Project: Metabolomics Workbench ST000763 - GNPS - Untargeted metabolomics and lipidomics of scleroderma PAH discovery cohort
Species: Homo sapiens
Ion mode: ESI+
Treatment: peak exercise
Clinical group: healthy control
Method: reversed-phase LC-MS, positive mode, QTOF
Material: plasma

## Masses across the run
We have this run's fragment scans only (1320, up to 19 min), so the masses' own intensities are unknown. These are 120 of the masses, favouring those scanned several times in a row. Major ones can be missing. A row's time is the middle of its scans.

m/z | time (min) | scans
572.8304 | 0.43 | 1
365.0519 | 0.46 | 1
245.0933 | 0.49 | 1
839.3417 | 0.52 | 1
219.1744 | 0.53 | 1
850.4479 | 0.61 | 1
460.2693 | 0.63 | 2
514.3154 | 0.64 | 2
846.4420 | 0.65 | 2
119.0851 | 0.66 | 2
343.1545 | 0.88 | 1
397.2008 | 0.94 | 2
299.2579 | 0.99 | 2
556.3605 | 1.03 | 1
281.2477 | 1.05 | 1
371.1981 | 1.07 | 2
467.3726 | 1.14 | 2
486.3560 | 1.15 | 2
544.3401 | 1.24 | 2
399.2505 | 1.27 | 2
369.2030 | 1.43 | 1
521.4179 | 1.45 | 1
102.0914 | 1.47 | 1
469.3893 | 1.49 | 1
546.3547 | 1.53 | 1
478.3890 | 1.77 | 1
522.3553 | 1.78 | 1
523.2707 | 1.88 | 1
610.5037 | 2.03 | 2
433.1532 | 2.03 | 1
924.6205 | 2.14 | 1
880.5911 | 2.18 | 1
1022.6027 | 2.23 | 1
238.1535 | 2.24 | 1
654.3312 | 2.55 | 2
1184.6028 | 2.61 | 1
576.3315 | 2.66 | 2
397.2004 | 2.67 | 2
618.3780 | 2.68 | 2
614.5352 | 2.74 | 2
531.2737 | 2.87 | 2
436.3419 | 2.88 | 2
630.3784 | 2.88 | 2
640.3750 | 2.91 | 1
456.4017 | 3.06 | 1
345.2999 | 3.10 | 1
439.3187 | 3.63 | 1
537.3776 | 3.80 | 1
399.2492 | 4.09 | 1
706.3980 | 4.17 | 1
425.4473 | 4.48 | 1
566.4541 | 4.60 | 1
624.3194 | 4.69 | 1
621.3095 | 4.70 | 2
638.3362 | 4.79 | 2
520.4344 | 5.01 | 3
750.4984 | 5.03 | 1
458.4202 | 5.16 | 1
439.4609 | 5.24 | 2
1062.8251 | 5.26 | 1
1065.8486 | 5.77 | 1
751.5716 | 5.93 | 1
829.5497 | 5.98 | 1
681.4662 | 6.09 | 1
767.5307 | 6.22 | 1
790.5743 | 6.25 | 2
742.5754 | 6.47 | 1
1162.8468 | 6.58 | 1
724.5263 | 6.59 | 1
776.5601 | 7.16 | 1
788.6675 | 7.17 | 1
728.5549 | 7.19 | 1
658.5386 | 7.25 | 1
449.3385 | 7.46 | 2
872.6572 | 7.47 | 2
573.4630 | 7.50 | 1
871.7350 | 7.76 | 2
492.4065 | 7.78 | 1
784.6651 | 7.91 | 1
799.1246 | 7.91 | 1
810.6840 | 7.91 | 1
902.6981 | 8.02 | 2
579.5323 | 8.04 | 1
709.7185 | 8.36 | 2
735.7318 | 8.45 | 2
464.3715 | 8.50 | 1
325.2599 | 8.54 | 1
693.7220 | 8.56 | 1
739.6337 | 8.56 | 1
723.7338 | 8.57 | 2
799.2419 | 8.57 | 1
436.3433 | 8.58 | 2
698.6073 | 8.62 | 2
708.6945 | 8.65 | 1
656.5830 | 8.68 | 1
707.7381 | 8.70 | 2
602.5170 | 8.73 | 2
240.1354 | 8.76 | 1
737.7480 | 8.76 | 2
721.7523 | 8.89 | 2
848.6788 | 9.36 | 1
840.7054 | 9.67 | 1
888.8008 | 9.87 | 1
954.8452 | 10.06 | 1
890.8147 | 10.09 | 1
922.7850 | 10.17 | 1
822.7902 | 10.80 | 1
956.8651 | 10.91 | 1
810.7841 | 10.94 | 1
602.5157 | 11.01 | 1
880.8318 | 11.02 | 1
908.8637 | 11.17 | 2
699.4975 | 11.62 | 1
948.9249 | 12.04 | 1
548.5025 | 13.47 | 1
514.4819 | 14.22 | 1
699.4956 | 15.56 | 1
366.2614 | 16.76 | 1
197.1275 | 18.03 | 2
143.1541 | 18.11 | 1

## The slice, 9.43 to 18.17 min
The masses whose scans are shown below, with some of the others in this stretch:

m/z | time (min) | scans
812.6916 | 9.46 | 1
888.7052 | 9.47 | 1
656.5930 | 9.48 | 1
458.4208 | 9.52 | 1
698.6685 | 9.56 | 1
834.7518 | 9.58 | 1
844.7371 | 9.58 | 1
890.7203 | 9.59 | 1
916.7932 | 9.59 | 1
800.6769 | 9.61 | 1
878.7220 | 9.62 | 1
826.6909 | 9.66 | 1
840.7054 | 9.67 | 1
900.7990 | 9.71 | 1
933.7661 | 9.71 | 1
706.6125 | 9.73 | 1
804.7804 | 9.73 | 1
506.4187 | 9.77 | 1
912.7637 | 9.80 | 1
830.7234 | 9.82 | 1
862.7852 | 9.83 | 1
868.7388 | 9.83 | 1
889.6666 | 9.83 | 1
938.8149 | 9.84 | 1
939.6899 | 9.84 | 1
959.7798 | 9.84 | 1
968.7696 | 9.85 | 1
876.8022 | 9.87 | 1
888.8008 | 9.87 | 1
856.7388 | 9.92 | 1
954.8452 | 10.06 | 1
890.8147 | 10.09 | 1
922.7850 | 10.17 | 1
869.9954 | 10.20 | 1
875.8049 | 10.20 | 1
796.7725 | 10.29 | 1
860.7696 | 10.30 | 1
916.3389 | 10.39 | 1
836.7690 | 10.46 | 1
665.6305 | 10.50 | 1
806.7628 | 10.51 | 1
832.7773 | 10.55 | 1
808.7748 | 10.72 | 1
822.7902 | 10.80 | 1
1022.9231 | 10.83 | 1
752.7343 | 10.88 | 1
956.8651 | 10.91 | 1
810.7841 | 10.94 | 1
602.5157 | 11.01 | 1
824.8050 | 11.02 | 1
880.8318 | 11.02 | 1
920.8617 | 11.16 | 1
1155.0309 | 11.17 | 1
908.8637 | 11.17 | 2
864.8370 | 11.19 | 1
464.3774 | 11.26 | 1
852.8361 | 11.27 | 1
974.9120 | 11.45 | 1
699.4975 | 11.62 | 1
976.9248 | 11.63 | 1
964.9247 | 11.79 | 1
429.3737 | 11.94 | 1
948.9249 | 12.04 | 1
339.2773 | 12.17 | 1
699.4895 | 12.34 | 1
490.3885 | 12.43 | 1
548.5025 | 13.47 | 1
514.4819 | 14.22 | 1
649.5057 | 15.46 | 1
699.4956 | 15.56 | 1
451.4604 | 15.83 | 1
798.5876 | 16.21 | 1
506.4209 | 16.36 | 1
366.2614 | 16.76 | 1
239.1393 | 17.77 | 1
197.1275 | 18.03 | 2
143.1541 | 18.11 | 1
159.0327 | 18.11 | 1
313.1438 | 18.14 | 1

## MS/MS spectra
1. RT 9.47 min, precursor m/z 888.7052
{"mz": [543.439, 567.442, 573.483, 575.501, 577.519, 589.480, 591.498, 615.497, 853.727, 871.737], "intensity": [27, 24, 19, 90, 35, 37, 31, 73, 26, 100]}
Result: triacylglycerol; TG 54:10; C57H90O6; [M+NH4]+.

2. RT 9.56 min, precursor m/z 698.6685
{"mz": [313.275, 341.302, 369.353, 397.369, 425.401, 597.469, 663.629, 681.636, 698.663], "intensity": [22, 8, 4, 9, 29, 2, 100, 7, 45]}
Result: diacylglycerol; DG 16:0_24:0; C43H84O5; [M+NH4]+.

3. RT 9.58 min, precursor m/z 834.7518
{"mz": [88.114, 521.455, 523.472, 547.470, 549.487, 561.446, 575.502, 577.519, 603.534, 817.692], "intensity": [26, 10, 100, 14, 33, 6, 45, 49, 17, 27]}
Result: Tentative composition C52H100NO6+.

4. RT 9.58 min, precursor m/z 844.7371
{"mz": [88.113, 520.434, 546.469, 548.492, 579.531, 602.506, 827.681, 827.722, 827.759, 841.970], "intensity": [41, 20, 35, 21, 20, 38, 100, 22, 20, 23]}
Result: Tentative composition C53H98NO6+.

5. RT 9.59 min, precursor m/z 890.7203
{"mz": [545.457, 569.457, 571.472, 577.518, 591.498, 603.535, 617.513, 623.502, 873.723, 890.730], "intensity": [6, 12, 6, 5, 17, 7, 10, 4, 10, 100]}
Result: Composition C57H96NO6+; not identified further. Class: Glycerolipids.

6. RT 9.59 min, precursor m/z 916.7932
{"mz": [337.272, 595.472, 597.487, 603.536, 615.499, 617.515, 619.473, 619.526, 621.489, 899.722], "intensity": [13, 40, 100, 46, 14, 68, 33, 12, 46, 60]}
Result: Composition C57H106NO7+; not identified further.

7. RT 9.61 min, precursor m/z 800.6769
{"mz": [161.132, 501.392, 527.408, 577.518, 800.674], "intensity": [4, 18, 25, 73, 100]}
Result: Tentative composition C50H90NO6+.

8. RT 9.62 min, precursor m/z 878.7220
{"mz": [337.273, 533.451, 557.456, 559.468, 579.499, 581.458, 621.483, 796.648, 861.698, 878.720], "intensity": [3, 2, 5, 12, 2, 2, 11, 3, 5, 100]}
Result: Precursor loses NH3 to 861.698. Composition C56H96NO6+; not identified further.

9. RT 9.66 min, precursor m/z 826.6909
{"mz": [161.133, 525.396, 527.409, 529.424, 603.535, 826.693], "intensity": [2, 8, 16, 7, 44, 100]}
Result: Tentative composition C52H92NO6+.

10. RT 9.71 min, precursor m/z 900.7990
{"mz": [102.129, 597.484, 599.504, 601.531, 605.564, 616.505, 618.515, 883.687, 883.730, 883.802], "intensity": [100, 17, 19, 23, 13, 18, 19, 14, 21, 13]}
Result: Tentative composition C57H106NO6+.

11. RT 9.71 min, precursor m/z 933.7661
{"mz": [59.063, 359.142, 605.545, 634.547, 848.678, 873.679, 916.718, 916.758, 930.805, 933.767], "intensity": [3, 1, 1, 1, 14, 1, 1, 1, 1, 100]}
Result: Tentative composition C59H101N2O6+. Another ion of the same compound would help confirm this.

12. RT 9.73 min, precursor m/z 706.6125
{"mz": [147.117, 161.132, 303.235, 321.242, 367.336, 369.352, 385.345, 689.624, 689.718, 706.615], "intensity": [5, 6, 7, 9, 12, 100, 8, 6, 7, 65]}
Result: [M+NH4]+ of CE 20:4;O, C47H76O3.

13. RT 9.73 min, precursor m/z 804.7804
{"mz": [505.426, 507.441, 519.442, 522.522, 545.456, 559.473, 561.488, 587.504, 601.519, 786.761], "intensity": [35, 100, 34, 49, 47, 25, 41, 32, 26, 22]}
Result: Tentative composition C52H102NO4+.

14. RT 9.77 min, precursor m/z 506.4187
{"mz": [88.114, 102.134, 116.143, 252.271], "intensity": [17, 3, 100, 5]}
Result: Low-mass fragments fit 116.143 C7H18N+. Formula candidates: C31H56NO4+, score 0.21. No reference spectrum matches.

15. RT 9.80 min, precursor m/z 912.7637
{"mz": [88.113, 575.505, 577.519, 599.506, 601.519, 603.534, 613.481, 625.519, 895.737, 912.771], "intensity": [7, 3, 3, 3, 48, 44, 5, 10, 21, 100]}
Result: Precursor loses NH3 to 895.737. Tentative composition C57H102NO7+.

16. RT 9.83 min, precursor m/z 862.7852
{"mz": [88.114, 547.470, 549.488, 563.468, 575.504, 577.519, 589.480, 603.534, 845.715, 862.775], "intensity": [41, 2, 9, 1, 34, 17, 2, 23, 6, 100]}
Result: Composition C54H104NO6+; not identified further. Class: Glycerolipids.

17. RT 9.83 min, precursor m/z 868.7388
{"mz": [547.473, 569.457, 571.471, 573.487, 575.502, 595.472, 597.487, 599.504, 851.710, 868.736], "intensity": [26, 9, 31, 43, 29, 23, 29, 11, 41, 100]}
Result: triacylglycerol; TG 52:6; C55H94O6; [M+NH4]+.

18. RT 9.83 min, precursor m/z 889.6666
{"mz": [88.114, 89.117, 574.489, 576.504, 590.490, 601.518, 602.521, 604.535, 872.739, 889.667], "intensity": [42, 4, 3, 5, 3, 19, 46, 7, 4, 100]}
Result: Comes out with scan 17, and together they fit one molecule, C55H94O6, as [M+NH4]+ there and [M+K]+ here. The ion is then C55H94KO6+.

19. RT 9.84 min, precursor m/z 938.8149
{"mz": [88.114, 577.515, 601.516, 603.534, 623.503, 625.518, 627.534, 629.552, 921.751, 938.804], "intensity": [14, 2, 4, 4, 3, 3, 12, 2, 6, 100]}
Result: Composition C60H108NO6+; not identified further.

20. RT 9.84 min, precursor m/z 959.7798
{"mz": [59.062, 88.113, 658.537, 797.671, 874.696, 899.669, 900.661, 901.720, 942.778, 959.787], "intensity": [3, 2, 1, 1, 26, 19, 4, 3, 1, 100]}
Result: Tentative composition C61H103N2O6+. Another ion of the same compound would help confirm this.

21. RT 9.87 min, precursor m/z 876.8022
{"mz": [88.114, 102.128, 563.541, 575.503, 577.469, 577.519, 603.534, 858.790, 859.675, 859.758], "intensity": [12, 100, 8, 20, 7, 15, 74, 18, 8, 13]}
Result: Tentative composition C55H106NO6+.

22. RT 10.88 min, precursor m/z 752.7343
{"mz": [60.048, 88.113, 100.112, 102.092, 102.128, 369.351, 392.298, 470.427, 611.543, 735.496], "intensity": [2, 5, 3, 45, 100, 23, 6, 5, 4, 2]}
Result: Low-mass fragments fit 102.128 C6H16N+, 102.092 C5H12NO+. Formula candidates: C50H94N3O+, score 0.23. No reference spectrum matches.

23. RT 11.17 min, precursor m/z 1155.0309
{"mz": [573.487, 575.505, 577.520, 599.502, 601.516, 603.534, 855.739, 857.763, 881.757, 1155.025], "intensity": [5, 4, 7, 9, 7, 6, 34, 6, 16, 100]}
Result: Composition C73H136NO8+; not identified further.

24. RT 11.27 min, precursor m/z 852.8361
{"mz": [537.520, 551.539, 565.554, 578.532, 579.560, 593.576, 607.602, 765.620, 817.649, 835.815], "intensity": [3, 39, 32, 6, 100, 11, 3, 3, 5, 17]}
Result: Precursor loses NH3 to 835.815. Tentative composition C54H110NO5+.

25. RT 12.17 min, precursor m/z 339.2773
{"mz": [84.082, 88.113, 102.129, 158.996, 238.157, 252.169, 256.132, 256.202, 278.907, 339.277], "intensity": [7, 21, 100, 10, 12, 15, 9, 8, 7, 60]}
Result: Low-mass fragments fit 102.129 C6H16N+, 84.082 C5H10N+. No confident formula. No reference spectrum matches.

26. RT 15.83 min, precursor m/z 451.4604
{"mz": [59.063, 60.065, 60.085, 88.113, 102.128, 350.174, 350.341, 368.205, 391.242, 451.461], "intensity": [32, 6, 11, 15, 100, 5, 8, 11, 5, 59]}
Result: Low-mass fragments fit 102.128 C6H16N+, 88.113 C5H14N+. No confident formula. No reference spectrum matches.

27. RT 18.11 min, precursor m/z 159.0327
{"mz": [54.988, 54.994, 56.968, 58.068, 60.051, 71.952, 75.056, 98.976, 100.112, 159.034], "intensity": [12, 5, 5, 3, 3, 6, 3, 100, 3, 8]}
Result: Reads as inorganic or metal-containing ion.

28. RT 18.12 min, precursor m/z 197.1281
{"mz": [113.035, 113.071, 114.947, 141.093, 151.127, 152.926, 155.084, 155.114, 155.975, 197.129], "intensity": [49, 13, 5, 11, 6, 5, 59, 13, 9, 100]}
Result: Tentative composition C10H17N2O2+. This scan alone may not settle the call.

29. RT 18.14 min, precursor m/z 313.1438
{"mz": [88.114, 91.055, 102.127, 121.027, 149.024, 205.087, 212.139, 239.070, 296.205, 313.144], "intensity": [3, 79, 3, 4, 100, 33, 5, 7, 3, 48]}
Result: [M+H]+ of C19H20O4; probably Benzyl butyl phthalate, CCCCOC(=O)c1ccccc1C(=O)OCc1ccccc1 or a near isomer. This scan alone may not settle the call.

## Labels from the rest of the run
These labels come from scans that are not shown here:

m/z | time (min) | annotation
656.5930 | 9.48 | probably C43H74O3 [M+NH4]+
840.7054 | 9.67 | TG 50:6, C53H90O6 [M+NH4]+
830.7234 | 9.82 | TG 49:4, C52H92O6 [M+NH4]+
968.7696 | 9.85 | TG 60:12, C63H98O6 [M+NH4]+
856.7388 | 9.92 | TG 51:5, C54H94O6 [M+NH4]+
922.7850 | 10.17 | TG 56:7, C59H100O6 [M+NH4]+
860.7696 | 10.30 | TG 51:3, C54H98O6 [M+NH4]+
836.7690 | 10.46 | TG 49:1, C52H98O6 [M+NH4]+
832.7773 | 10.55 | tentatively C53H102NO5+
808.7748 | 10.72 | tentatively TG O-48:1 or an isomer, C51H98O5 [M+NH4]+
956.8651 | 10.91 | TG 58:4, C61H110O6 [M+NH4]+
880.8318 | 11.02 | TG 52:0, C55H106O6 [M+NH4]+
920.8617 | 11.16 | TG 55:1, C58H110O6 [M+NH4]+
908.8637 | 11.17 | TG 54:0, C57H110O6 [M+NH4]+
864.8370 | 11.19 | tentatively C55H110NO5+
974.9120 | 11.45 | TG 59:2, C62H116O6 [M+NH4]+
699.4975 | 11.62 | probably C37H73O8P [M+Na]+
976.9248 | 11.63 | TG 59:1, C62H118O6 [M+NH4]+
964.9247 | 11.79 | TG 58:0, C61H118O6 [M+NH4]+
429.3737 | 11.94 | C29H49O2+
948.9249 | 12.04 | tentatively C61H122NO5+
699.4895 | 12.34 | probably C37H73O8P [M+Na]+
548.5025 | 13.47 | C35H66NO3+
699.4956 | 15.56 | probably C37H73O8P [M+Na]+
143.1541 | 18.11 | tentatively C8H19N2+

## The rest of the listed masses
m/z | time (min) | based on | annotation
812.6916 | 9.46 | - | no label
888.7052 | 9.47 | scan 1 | TG 54:10, C57H90O6 [M+NH4]+
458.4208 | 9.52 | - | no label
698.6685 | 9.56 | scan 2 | DG 16:0_24:0, C43H84O5 [M+NH4]+
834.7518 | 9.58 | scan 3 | tentatively C52H100NO6+
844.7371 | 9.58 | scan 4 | tentatively C53H98NO6+
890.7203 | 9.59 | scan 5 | C57H96NO6+
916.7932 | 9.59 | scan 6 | probably C57H106NO7+
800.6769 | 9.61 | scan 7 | tentatively C50H90NO6+
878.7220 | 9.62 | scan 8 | probably C56H96NO6+
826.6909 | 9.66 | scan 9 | tentatively C52H92NO6+
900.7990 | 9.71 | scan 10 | tentatively C57H106NO6+
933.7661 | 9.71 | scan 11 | tentatively C59H101N2O6+
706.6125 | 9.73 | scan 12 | CE 20:4;O, C47H76O3 [M+NH4]+
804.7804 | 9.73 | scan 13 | tentatively C52H102NO4+
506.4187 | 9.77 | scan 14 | no label
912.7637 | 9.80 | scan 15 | tentatively C57H102NO7+
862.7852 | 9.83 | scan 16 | C54H104NO6+
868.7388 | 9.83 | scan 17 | TG 52:6, C55H94O6 [M+NH4]+
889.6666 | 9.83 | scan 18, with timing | probably [M+K]+ of the molecule that gives 868.7388 (TG 52:6)
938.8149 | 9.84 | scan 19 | probably C60H108NO6+
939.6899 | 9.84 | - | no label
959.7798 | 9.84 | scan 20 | tentatively C61H103N2O6+
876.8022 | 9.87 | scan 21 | tentatively C55H106NO6+
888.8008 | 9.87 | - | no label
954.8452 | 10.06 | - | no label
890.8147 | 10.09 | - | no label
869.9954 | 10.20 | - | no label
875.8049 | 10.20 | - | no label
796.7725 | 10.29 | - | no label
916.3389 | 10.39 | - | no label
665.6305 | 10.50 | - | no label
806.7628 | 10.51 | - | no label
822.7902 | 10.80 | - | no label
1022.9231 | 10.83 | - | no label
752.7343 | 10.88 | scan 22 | no label
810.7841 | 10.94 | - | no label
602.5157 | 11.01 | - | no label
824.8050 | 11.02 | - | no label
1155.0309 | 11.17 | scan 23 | probably C73H136NO8+
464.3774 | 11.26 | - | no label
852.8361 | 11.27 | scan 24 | tentatively C54H110NO5+
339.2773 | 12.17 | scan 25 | no label
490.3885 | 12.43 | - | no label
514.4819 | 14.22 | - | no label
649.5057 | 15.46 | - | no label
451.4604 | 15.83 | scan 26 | no label
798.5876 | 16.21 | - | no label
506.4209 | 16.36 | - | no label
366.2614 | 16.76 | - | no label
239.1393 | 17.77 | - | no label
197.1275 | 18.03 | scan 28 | tentatively C10H17N2O2+
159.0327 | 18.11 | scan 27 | probably an inorganic or metal-containing ion
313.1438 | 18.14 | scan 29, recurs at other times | likely Benzyl butyl phthalate or an isomer, C19H20O4 [M+H]+, usually a lab contaminant (perhaps background, or a peak's tail)

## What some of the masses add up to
- At 9.83 min, 2 masses probably come from one molecule, TG 52:6 (C55H94O6): 868.7388 [M+NH4]+ and 889.6666 [M+K]+.